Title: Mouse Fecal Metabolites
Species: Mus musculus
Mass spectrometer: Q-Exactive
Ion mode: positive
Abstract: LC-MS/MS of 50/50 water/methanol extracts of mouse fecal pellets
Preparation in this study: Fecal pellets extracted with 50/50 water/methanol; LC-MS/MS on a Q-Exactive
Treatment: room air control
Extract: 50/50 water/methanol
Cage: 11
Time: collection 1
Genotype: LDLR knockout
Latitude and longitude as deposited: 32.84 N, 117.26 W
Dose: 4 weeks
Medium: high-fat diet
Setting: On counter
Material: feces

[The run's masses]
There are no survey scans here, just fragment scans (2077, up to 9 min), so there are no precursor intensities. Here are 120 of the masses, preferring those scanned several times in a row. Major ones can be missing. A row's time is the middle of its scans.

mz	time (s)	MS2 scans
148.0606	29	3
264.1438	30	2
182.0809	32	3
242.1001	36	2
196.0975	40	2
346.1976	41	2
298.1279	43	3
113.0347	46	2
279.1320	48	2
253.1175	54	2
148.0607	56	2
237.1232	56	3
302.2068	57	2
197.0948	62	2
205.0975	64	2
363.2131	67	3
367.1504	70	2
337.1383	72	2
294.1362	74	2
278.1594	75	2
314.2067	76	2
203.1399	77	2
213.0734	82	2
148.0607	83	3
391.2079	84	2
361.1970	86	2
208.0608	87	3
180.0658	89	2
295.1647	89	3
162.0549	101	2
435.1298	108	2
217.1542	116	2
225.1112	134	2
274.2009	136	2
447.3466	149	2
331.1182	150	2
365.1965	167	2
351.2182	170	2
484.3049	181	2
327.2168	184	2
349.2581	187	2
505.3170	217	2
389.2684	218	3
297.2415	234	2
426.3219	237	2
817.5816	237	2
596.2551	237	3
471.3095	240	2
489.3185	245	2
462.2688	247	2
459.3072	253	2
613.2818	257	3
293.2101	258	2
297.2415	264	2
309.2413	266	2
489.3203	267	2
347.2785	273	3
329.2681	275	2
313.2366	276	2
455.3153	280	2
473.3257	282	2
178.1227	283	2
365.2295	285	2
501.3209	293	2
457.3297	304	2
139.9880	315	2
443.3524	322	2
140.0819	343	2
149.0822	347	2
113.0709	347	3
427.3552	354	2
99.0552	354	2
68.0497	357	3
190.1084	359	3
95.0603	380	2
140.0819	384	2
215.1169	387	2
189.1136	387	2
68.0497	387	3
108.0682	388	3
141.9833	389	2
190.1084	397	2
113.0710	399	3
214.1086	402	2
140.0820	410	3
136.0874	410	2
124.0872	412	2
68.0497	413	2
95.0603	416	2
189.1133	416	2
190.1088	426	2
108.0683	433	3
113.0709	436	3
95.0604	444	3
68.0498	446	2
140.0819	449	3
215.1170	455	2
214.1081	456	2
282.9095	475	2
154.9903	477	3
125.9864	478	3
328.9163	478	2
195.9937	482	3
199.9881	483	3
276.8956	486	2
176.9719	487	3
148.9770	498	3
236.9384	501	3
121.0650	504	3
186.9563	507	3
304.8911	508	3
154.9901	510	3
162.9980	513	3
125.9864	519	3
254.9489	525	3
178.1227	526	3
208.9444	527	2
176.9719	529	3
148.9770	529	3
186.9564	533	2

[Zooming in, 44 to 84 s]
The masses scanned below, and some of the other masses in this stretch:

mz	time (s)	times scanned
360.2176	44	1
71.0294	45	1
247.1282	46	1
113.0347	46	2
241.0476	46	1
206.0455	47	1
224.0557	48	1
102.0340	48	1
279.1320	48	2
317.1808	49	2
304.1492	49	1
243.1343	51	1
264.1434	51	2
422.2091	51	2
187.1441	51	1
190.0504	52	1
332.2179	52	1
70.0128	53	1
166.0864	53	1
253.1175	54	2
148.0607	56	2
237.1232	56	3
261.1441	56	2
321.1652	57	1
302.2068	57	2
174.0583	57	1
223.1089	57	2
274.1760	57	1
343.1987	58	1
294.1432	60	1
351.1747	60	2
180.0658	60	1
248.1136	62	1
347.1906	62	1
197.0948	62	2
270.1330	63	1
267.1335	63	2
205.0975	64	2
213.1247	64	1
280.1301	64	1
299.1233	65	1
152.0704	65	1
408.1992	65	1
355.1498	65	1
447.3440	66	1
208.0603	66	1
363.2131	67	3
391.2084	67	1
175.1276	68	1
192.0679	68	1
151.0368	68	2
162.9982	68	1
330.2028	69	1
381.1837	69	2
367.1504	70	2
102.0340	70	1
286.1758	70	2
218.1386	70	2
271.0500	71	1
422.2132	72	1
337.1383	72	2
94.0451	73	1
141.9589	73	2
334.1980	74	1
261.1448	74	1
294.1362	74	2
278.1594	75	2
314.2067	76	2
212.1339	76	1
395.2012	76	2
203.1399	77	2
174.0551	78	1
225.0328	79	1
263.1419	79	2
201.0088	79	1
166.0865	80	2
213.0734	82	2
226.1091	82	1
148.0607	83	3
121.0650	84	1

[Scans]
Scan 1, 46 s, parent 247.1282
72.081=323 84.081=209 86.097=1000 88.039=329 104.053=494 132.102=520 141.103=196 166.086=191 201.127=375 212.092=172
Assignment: Tentatively Asp-Ile, CCC(C)C(NC(=O)C(N)CC(=O)O)C(=O)O or a related isomer (C10H18N2O5, [M+H]+). Likely class: Carboxylic acids and derivatives.
Peaks: m/z 72.081 C4H10N+ (C6H9NO5 lost); m/z 84.081 C5H10N+ (C5H9NO5 lost); m/z 86.097 C5H12N+ (C5H7NO5 lost); m/z 88.039 C3H6NO2+ (C7H13NO3 lost); m/z 132.102 C6H14NO2+ (C4H5NO3 lost); m/z 141.103 C7H13N2O+ (C3H6O4 lost); m/z 166.086 C9H12NO2+; m/z 212.092 C10H14NO4+ (H2O + NH3 lost)

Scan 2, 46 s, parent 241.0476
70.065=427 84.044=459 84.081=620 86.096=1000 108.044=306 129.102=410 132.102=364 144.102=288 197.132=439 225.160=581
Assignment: Small ions: 86.096 C5H12N+, 84.081 C5H10N+, 84.044 C4H6NO+, 70.065 C4H8N+. Often a marker: 86.096 (leucine or isoleucine immonium), 84.081 (lysine or pipecolate immonium), 84.044 (glutamate or glutamine fragment); isomers are possible.

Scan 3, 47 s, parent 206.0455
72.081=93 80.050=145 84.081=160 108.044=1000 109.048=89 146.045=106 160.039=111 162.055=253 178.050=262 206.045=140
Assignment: The ion is C10H8NO4+.
Peaks: m/z 108.044 C6H6NO+ (C4H2O3 lost); m/z 160.039 C9H6NO2+ (CH2O2 lost); m/z 162.055 C9H8NO2+ (CO2 lost); m/z 178.050 C9H8NO3+ (CO lost); m/z 206.045 C10H8NO4+ precursor

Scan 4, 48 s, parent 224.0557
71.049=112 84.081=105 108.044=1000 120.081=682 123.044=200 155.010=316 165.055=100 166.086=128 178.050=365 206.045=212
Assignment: Ion C10H10NO5+, likely [M+H]+ of C10H9NO5; structure open.
Peaks: m/z 71.049 C4H7O+ (C6H3NO4 lost); m/z 108.044 C6H6NO+ (C4H4O4 lost); m/z 123.044 C7H7O2+ (C3H3NO3 lost); m/z 165.055 C9H9O3+ (CHNO2 lost); m/z 178.050 C9H8NO3+ (CH2O2 lost); m/z 206.045 C10H8NO4+ (H2O lost)
Possible structures for C10H9NO5 [M+H]+ (probability): O=Cc1ccc2n1C(CC(=O)O)C(=O)OC2 (in silico), p=0.09; O=C1C=CC(=NC(CC(=O)O)C(=O)O)C=C1 (in silico), p=0.04; not listed, p=0.87

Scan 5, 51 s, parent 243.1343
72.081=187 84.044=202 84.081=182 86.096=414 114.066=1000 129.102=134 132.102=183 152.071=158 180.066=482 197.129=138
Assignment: The ion is C11H19N2O4+.
Peaks: m/z 72.081 C4H10N+ (C7H9NO4 lost); m/z 84.044 C4H6NO+ (C7H13NO3 lost); m/z 84.081 C5H10N+ (C6H9NO4 lost); m/z 86.096 C5H12N+ (C6H7NO4 lost); m/z 129.102 C6H13N2O+ (C5H6O3 lost); m/z 132.102 C6H14NO2+ (C5H5NO2 lost); m/z 152.071 C8H10NO2+ (C3H9NO2 lost); m/z 180.066 C9H10NO3+; m/z 197.129 C10H17N2O2+ (CH2O2 lost)

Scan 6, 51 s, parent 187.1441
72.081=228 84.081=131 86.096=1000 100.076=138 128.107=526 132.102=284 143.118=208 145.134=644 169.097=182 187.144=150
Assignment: Ion C9H19N2O2+, likely [M+H]+ of C9H18N2O2; structure open.
Peaks: m/z 72.081 C4H10N+ (C5H9NO2 lost); m/z 84.081 C5H10N+ (C4H9NO2 lost); m/z 86.096 C5H12N+ (C4H7NO2 lost); m/z 100.076 C5H10NO+ (C4H9NO lost); m/z 128.107 C7H14NO+ (C2H5NO lost); m/z 132.102 C6H14NO2+ (C3H5N lost); m/z 143.118 C7H15N2O+ (C2H4O lost); m/z 145.134 C7H17N2O+ (C2H2O lost); m/z 187.144 C9H19N2O2+ precursor

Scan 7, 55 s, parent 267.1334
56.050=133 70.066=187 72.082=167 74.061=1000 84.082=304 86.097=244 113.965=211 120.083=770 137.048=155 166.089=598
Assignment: H-Thr-Phe-OH, CC(O)C(N)C(=O)NC(Cc1ccccc1)C(=O)O or a close isomer (C13H18N2O4, [M+H]+). Likely class: Carboxylic acids and derivatives.
Peaks: m/z 56.050 C3H6N+; m/z 70.066 C4H8N+ (C9H11NO4 lost); m/z 72.082 C4H10N+ (C9H9NO4 lost); m/z 74.061 C3H8NO+ (C10H11NO3 lost); m/z 84.082 C5H10N+ (C8H9NO4 lost); m/z 86.097 C5H12N+ (C8H7NO4 lost)

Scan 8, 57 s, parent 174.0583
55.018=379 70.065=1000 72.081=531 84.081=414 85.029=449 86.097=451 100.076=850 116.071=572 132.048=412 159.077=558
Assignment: Ion formula probably C7H12NO2S+. This ion alone may not settle the call.
Peaks: m/z 55.018 C3H3O+ (C4H9NOS lost); m/z 70.065 C4H8N+ (C3H4O2S lost); m/z 72.081 C4H10N+ (C3H2O2S lost); m/z 84.081 C5H10N+ (C2H2O2S lost); m/z 85.029 C4H5O2+ (C3H7NS lost); m/z 86.097 C5H12N+ (C2O2S lost); m/z 100.076 C5H10NO+ (C2H2OS lost); m/z 116.071 C5H10NO2+ (C2H2S lost); m/z 132.048 C5H10NOS+ (C2H2O lost)

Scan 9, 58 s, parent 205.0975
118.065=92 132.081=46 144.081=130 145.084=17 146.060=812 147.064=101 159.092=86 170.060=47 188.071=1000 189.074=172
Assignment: [M+H]+, C11H12N2O2, NC(Cc1c[nH]c2ccccc12)C(=O)O, Tryptophan [level 2] The isomer O=C(O)CNCc1c[nH]c2ccccc12 fits about as well.
Peaks: m/z 118.065 C8H8N+ (C3H5NO2 lost); m/z 132.081 C9H10N+ (C2H3NO2 lost); m/z 144.081 C10H10N+ (CH3NO2 lost); m/z 146.060 C9H8NO+ (C2H5NO lost); m/z 159.092 C10H11N2+ (CH2O2 lost); m/z 170.060 C11H8NO+ (H2O + NH3 lost); m/z 188.071 C11H10NO2+ (NH3 lost)

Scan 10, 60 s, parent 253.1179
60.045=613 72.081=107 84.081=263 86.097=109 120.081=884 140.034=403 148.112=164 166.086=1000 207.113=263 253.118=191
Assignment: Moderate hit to Ser-phe, NC(CO)C(=O)NC(Cc1ccccc1)C(=O)O; C12H16N2O4 as [M+H]+. The formula is firmer than the structure.
Peaks: m/z 60.045 C2H6NO+ (C10H11NO3 lost); m/z 72.081 C4H10N+ (C8H7NO4 lost); m/z 84.081 C5H10N+ (C7H7NO4 lost); m/z 86.097 C5H12N+ (C7H5NO4 lost); m/z 120.081 C8H10N+ (C4H7NO4 lost); m/z 166.086 C9H12NO2+ (C3H5NO2 lost); m/z 207.113 C11H15N2O2+ (CH2O2 lost); m/z 253.118 C12H17N2O4+ precursor

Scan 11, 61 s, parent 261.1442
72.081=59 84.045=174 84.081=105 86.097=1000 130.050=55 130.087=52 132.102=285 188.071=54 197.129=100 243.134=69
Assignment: Tentative: gamma-Glutamylleucine (C11H20N2O5, [M+H]+), CC(C)CC(N=C(O)CCC(N)C(=O)O)C(=O)O, or a close isomer. The spectrum does not separate it from Leu-Glu (CC(C)CC(N)C(=O)NC(CCC(=O)O)C(=O)O). Belongs to Organic acids and derivatives > Carboxylic acids and derivatives.
Peaks: m/z 84.045 C4H6NO+ (C7H15NO4 lost); m/z 86.097 C5H12N+ (C6H9NO5 lost); m/z 130.050 C5H8NO3+ (C6H13NO2 lost); m/z 132.102 C6H14NO2+ (C5H7NO3 lost); m/z 243.134 C11H19N2O4+ (H2O lost)

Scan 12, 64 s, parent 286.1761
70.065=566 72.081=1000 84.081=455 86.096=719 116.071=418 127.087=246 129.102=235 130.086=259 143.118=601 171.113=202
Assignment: Ion C13H24N3O4+, likely [M+H]+ of C13H23N3O4; structure open.
Peaks: m/z 70.065 C4H8N+; m/z 72.081 C4H10N+; m/z 84.081 C5H10N+; m/z 86.096 C5H12N+; m/z 116.071 C5H10NO2+ (C8H14N2O2 lost); m/z 127.087 C6H11N2O+ (C7H13NO3 lost); m/z 129.102 C6H13N2O+ (C7H11NO3 lost); m/z 130.086 C6H12NO2+ (C7H12N2O2 lost); m/z 143.118 C7H15N2O+ (C6H9NO3 lost); m/z 171.113 C8H15N2O2+ (C5H9NO2 lost)

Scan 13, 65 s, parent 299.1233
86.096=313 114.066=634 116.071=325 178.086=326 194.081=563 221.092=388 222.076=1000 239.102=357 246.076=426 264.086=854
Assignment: Ion formula probably C13H19N2O6+.
Peaks: m/z 86.096 C5H12N+; m/z 116.071 C5H10NO2+ (C8H9NO4 lost); m/z 178.086 C10H12NO2+ (C3H7NO4 lost); m/z 194.081 C10H12NO3+ (C3H7NO3 lost); m/z 221.092 C11H13N2O3+ (C2H6O3 lost); m/z 222.076 C11H12NO4+ (C2H7NO2 lost); m/z 239.102 C11H15N2O4+ (C2H4O2 lost); m/z 246.076 C13H12NO4+ (2 H2O + NH3 lost); m/z 264.086 C13H14NO5+ (H2O + NH3 lost)
Possible structures for C13H15NO6 [M+NH4]+ (probability): O=C(O)CCc1cc(O)c2n(c1=O)C(C(=O)O)CCC2, p=0.16; not listed, p=0.84

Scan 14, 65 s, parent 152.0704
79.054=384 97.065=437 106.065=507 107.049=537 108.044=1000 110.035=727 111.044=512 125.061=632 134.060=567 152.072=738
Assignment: Neutral losses: H2O to 134.060, CH3NO to 107.049, CH2O2 to 106.065. Small ions: 106.065 C7H8N+, 79.054 C6H7+.

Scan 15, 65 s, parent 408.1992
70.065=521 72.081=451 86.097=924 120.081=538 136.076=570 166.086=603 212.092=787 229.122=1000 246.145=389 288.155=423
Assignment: Ion C16H30N3O9+, likely [M+H]+ of C16H29N3O9; structure open.
Peaks: m/z 70.065 C4H8N+; m/z 72.081 C4H10N+; m/z 86.097 C5H12N+; m/z 120.081 C8H10N+; m/z 136.076 C8H10NO+; m/z 166.086 C9H12NO2+; m/z 212.092 C10H14NO4+ (C6H16N2O5 lost); m/z 229.122 C15H17O2+; m/z 246.145 C10H20N3O4+ (C6H10O5 lost); m/z 288.155 C12H22N3O5+ (C4H8O4 lost)

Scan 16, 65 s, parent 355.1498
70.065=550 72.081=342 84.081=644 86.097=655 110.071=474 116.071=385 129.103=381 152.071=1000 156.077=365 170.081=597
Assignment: Ion C16H23N2O7+, likely [M+H]+ of C16H22N2O7; structure open.
Peaks: m/z 70.065 C4H8N+; m/z 72.081 C4H10N+; m/z 84.081 C5H10N+; m/z 86.097 C5H12N+; m/z 116.071 C5H10NO2+; m/z 129.103 C6H13N2O+; m/z 152.071 C8H10NO2+; m/z 170.081 C8H12NO3+ (C8H11NO4 lost)

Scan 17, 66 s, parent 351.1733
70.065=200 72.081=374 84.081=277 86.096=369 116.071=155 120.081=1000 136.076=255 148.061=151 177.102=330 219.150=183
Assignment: Ion C14H27N2O8+, likely [M+H]+ of C14H26N2O8; structure open. This scan alone may not settle the call.
Peaks: m/z 70.065 C4H8N+; m/z 72.081 C4H10N+; m/z 84.081 C5H10N+; m/z 86.096 C5H12N+; m/z 116.071 C5H10NO2+; m/z 120.081 C8H10N+; m/z 136.076 C8H10NO+; m/z 148.061 C5H10NO4+; m/z 177.102 C10H13N2O+; m/z 219.150 C13H19N2O+

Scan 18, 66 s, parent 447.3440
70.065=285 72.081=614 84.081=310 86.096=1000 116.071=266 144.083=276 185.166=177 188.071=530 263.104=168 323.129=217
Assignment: Small ions: 116.071 C5H10NO2+, 86.096 C5H12N+, 84.081 C5H10N+, 72.081 C4H10N+, 70.065 C4H8N+. Often a marker: 86.096 (leucine or isoleucine immonium), 84.081 (lysine or pipecolate immonium), 70.065 (proline immonium); isomers are possible.

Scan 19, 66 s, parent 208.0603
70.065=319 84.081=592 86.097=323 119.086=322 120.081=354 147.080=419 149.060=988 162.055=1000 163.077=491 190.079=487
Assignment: Ion formula probably C10H10NO4+.

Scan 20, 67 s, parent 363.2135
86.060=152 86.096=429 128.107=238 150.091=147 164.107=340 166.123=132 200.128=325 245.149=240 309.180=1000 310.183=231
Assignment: Ion C16H31N2O7+, likely [M+H]+ of C16H30N2O7; structure open.
Peaks: m/z 86.060 C4H8NO+; m/z 86.096 C5H12N+; m/z 128.107 C7H14NO+; m/z 150.091 C9H12NO+; m/z 164.107 C10H14NO+; m/z 166.123 C10H16NO+ (C6H15NO6 lost); m/z 200.128 C10H18NO3+ (C6H13NO4 lost); m/z 245.149 C11H21N2O4+ (C5H10O3 lost); m/z 309.180 C16H25N2O4+ (3 H2O lost)

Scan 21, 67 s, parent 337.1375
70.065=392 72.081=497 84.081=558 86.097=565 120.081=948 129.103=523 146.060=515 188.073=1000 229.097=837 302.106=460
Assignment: Ion C16H21N2O6+, likely [M+H]+ of C16H20N2O6; structure open. Likely class: Carboxylic acids and derivatives. This scan alone may not settle the call.
Peaks: m/z 70.065 C4H8N+; m/z 72.081 C4H10N+; m/z 84.081 C5H10N+; m/z 86.097 C5H12N+; m/z 120.081 C8H10N+; m/z 129.103 C6H13N2O+; m/z 146.060 C9H8NO+ (C7H13NO5 lost); m/z 229.097 C13H13N2O2+ (C3H8O4 lost)

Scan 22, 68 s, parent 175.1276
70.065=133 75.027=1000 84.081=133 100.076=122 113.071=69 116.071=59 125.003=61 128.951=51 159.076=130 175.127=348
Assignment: Ion formula probably C8H19N2S+.
Peaks: m/z 70.065 C4H8N+ (C4H11NS lost); m/z 75.027 C3H7S+ (C5H12N2 lost); m/z 84.081 C5H10N+ (C3H9NS lost); m/z 175.127 C8H19N2S+ precursor

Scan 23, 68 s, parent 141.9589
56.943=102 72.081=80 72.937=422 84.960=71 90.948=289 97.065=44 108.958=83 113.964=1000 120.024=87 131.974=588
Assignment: Likely inorganic or metal-containing ion.

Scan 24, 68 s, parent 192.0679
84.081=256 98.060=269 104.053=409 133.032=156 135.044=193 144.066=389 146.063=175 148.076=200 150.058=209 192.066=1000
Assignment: Neutral losses: C2H2O to 150.058, CH2O2 to 146.063, CH4S to 144.066. Candidate ion formulas, none certain: C7H14NO3S+, score 0.75. The first would be C7H13NO3S as [M+H]+. If C7H14NO3S+: assigned product ions: 150.058 C5H12NO2S+, 146.063 C6H12NOS+, 144.066 C6H10NO3+, 133.032 C5H9O2S+, 104.053 C4H10NS+, 98.060 C5H8NO+, 84.081 C5H10N+. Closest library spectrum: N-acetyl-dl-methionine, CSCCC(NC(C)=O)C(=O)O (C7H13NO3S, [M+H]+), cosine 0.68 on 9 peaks; too weak to name it. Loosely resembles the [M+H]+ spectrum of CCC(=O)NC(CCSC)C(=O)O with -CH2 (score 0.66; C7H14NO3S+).

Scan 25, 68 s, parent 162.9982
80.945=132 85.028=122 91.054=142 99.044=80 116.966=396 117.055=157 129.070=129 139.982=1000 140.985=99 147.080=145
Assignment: Likely inorganic or metal-containing ion. This scan alone may not settle the call.

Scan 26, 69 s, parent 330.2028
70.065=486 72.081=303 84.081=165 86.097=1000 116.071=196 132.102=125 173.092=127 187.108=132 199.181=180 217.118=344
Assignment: Ion C15H28N3O5+, likely [M+H]+ of C15H27N3O5; structure open.
Peaks: m/z 70.065 C4H8N+; m/z 72.081 C4H10N+; m/z 84.081 C5H10N+; m/z 86.097 C5H12N+; m/z 116.071 C5H10NO2+; m/z 132.102 C6H14NO2+ (C9H14N2O3 lost); m/z 173.092 C7H13N2O3+ (C8H15NO2 lost); m/z 187.108 C8H15N2O3+ (C7H13NO2 lost); m/z 199.181 C11H23N2O+ (C4H5NO4 lost); m/z 217.118 C9H17N2O4+ (C6H11NO lost)
Possible structures for C15H27N3O5 [M+H]+ (probability): Ile-Pro-Thr, CCC(C)C(N)C(=O)N1CCCC1C(=O)NC(C(=O)O)C(C)O, p=0.09; Leu-Pro-Thr, CC(C)CC(N)C(=O)N1CCCC1C(=O)NC(C(=O)O)C(C)O, p=0.06; not listed, p=0.85

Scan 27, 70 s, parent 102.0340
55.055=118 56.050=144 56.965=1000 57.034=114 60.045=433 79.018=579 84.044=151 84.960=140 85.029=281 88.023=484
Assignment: Not annotated.

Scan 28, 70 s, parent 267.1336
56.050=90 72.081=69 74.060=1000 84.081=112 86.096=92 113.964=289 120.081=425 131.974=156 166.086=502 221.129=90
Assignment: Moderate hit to H-Thr-Phe-OH, CC(O)C(N)C(=O)NC(Cc1ccccc1)C(=O)O; C13H18N2O4 as [M+H]+. The formula is firmer than the structure.
Peaks: m/z 56.050 C3H6N+; m/z 72.081 C4H10N+ (C9H9NO4 lost); m/z 74.060 C3H8NO+ (C10H11NO3 lost); m/z 84.081 C5H10N+ (C8H9NO4 lost); m/z 86.096 C5H12N+ (C8H7NO4 lost); m/z 120.081 C8H10N+ (C5H9NO4 lost); m/z 166.086 C9H12NO2+ (C4H7NO2 lost); m/z 221.129 C12H17N2O2+ (CH2O2 lost)

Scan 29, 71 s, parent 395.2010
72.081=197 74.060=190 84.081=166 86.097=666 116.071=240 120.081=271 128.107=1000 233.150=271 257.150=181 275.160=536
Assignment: Ion formula probably C16H31N2O9+.
Peaks: m/z 72.081 C4H10N+; m/z 74.060 C3H8NO+; m/z 84.081 C5H10N+; m/z 86.097 C5H12N+; m/z 116.071 C5H10NO2+; m/z 120.081 C8H10N+; m/z 128.107 C7H14NO+; m/z 233.150 C10H21N2O4+ (C6H10O5 lost); m/z 257.150 C12H21N2O4+ (C4H10O5 lost); m/z 275.160 C12H23N2O5+ (C4H8O4 lost)

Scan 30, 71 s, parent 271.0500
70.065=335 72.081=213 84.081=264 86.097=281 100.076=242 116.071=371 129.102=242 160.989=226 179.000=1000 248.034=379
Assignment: Probably not a sample metabolite as such: iron adduct ion, FeC10H17NO4+.

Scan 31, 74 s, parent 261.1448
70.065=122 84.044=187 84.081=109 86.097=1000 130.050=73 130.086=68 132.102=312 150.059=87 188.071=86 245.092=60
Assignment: Level 3: C11H20N2O5 | [M+H]+ | gamma-Glutamylleucine or isomer | CC(C)CC(N=C(O)CCC(N)C(=O)O)C(=O)O Alternative with the same formula: Leu-Glu (CC(C)CC(N)C(=O)NC(CCC(=O)O)C(=O)O).
Peaks: m/z 84.044 C4H6NO+ (C7H15NO4 lost); m/z 86.097 C5H12N+ (C6H9NO5 lost); m/z 130.050 C5H8NO3+ (C6H13NO2 lost); m/z 132.102 C6H14NO2+ (C5H7NO3 lost)

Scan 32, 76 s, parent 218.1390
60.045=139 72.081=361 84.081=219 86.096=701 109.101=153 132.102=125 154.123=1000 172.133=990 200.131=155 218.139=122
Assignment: The ion is C10H20NO4+.
Peaks: m/z 60.045 C2H6NO+ (C8H14O3 lost); m/z 72.081 C4H10N+ (C6H10O4 lost); m/z 84.081 C5H10N+ (C5H10O4 lost); m/z 86.096 C5H12N+ (C5H8O4 lost); m/z 109.101 C8H13+ (C2H7NO4 lost); m/z 132.102 C6H14NO2+ (C4H6O2 lost); m/z 154.123 C9H16NO+ (CH2O2 + H2O lost); m/z 172.133 C9H18NO2+ (CH2O2 lost); m/z 218.139 C10H20NO4+ precursor

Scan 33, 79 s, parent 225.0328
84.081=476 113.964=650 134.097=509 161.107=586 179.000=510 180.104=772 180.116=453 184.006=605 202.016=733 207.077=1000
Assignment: Probably not a sample metabolite as such: iron adduct ion, FeC7H18O2Cl+.

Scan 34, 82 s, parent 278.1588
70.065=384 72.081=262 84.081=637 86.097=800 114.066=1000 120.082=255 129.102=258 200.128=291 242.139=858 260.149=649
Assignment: Ion C12H24NO6+, likely [M+H]+ of C12H23NO6; structure open.
Peaks: m/z 70.065 C4H8N+; m/z 72.081 C4H10N+; m/z 84.081 C5H10N+ (C7H14O6 lost); m/z 86.097 C5H12N+ (C7H12O6 lost); m/z 120.082 C8H10N+; m/z 200.128 C10H18NO3+ (C2H6O3 lost); m/z 242.139 C12H20NO4+ (2 H2O lost); m/z 260.149 C12H22NO5+ (H2O lost)

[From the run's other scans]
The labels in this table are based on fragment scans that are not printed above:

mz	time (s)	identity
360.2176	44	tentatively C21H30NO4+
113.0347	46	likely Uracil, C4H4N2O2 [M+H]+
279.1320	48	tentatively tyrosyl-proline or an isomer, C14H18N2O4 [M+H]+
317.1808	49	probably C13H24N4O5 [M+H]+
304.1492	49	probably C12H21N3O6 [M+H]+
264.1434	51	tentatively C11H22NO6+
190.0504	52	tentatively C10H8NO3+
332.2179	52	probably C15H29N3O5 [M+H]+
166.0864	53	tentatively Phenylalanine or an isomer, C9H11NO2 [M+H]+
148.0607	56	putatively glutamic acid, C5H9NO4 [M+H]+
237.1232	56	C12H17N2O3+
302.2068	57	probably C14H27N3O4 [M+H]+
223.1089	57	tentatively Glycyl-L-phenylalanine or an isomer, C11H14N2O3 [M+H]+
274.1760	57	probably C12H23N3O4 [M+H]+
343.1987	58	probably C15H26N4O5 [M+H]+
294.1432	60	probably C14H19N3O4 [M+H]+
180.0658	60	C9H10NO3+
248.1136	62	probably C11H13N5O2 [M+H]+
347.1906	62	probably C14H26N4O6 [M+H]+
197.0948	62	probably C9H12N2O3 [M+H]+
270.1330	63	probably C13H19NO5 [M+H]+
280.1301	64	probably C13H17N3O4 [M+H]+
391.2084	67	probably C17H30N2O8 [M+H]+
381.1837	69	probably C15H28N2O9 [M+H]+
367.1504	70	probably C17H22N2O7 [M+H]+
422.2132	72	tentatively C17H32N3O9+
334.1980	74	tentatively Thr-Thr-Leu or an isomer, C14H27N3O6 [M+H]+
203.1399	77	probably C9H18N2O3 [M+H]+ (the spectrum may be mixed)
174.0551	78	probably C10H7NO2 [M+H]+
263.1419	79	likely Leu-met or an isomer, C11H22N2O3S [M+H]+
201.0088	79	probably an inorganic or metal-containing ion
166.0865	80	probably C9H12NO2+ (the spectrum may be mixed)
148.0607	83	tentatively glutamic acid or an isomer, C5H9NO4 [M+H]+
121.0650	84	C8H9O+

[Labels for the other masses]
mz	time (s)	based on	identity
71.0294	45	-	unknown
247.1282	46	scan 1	tentatively Asp-Ile or an isomer, C10H18N2O5 [M+H]+
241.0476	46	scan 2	unknown
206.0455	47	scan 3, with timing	probably [M+H-H2O]+ of the molecule that gives 224.0557 (C10H9NO5)
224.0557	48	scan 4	probably C10H9NO5 [M+H]+
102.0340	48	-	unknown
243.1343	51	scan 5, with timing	probably [M+H-H2O]+ of the molecule that gives 261.1441 (tentatively gamma-Glutamylleucine or an isomer)
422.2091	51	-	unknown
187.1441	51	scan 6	probably C9H18N2O2 [M+H]+
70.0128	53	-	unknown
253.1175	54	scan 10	tentatively Ser-phe or an isomer, C12H16N2O4 [M+H]+
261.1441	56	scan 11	tentatively gamma-Glutamylleucine or an isomer, C11H20N2O5 [M+H]+
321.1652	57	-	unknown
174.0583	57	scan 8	tentatively C7H12NO2S+
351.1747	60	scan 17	probably C14H26N2O8 [M+H]+
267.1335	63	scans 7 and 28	H-Thr-Phe-OH or an isomer, C13H18N2O4 [M+H]+
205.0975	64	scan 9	putatively Tryptophan or an isomer, C11H12N2O2 [M+H]+
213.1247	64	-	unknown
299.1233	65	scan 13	tentatively C13H19N2O6+
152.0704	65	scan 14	unknown
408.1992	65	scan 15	probably C16H29N3O9 [M+H]+
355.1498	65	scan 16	probably C16H22N2O7 [M+H]+
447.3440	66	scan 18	unknown
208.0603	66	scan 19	tentatively C10H10NO4+
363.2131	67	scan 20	probably C16H30N2O7 [M+H]+
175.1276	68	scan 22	tentatively C8H19N2S+
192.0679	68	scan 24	unknown
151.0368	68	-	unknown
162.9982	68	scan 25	probably an inorganic or metal-containing ion
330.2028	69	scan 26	probably C15H27N3O5 [M+H]+
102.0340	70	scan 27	unknown
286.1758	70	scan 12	probably C13H23N3O4 [M+H]+
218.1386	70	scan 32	C10H20NO4+
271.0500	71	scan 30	probably an iron adduct ion
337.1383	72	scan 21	probably C16H20N2O6 [M+H]+
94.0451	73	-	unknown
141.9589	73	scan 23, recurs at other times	probably an inorganic or metal-containing ion (perhaps background, or a peak's tail)
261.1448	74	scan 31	tentatively gamma-Glutamylleucine or an isomer, C11H20N2O5 [M+H]+
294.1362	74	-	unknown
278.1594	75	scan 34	probably C12H23NO6 [M+H]+
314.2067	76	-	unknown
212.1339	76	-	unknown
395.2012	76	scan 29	tentatively C16H31N2O9+
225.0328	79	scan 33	probably an iron adduct ion
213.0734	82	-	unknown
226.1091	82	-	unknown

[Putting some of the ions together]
- At 48 s, 2 masses probably come from one molecule, C10H9NO5: 224.0557 [M+H]+ and 206.0455 [M+H-H2O]+.
- At 56 s, 2 masses probably come from one molecule, tentatively gamma-Glutamylleucine or an isomer (C11H20N2O5): 261.1441 [M+H]+ and 243.1343 [M+H-H2O]+.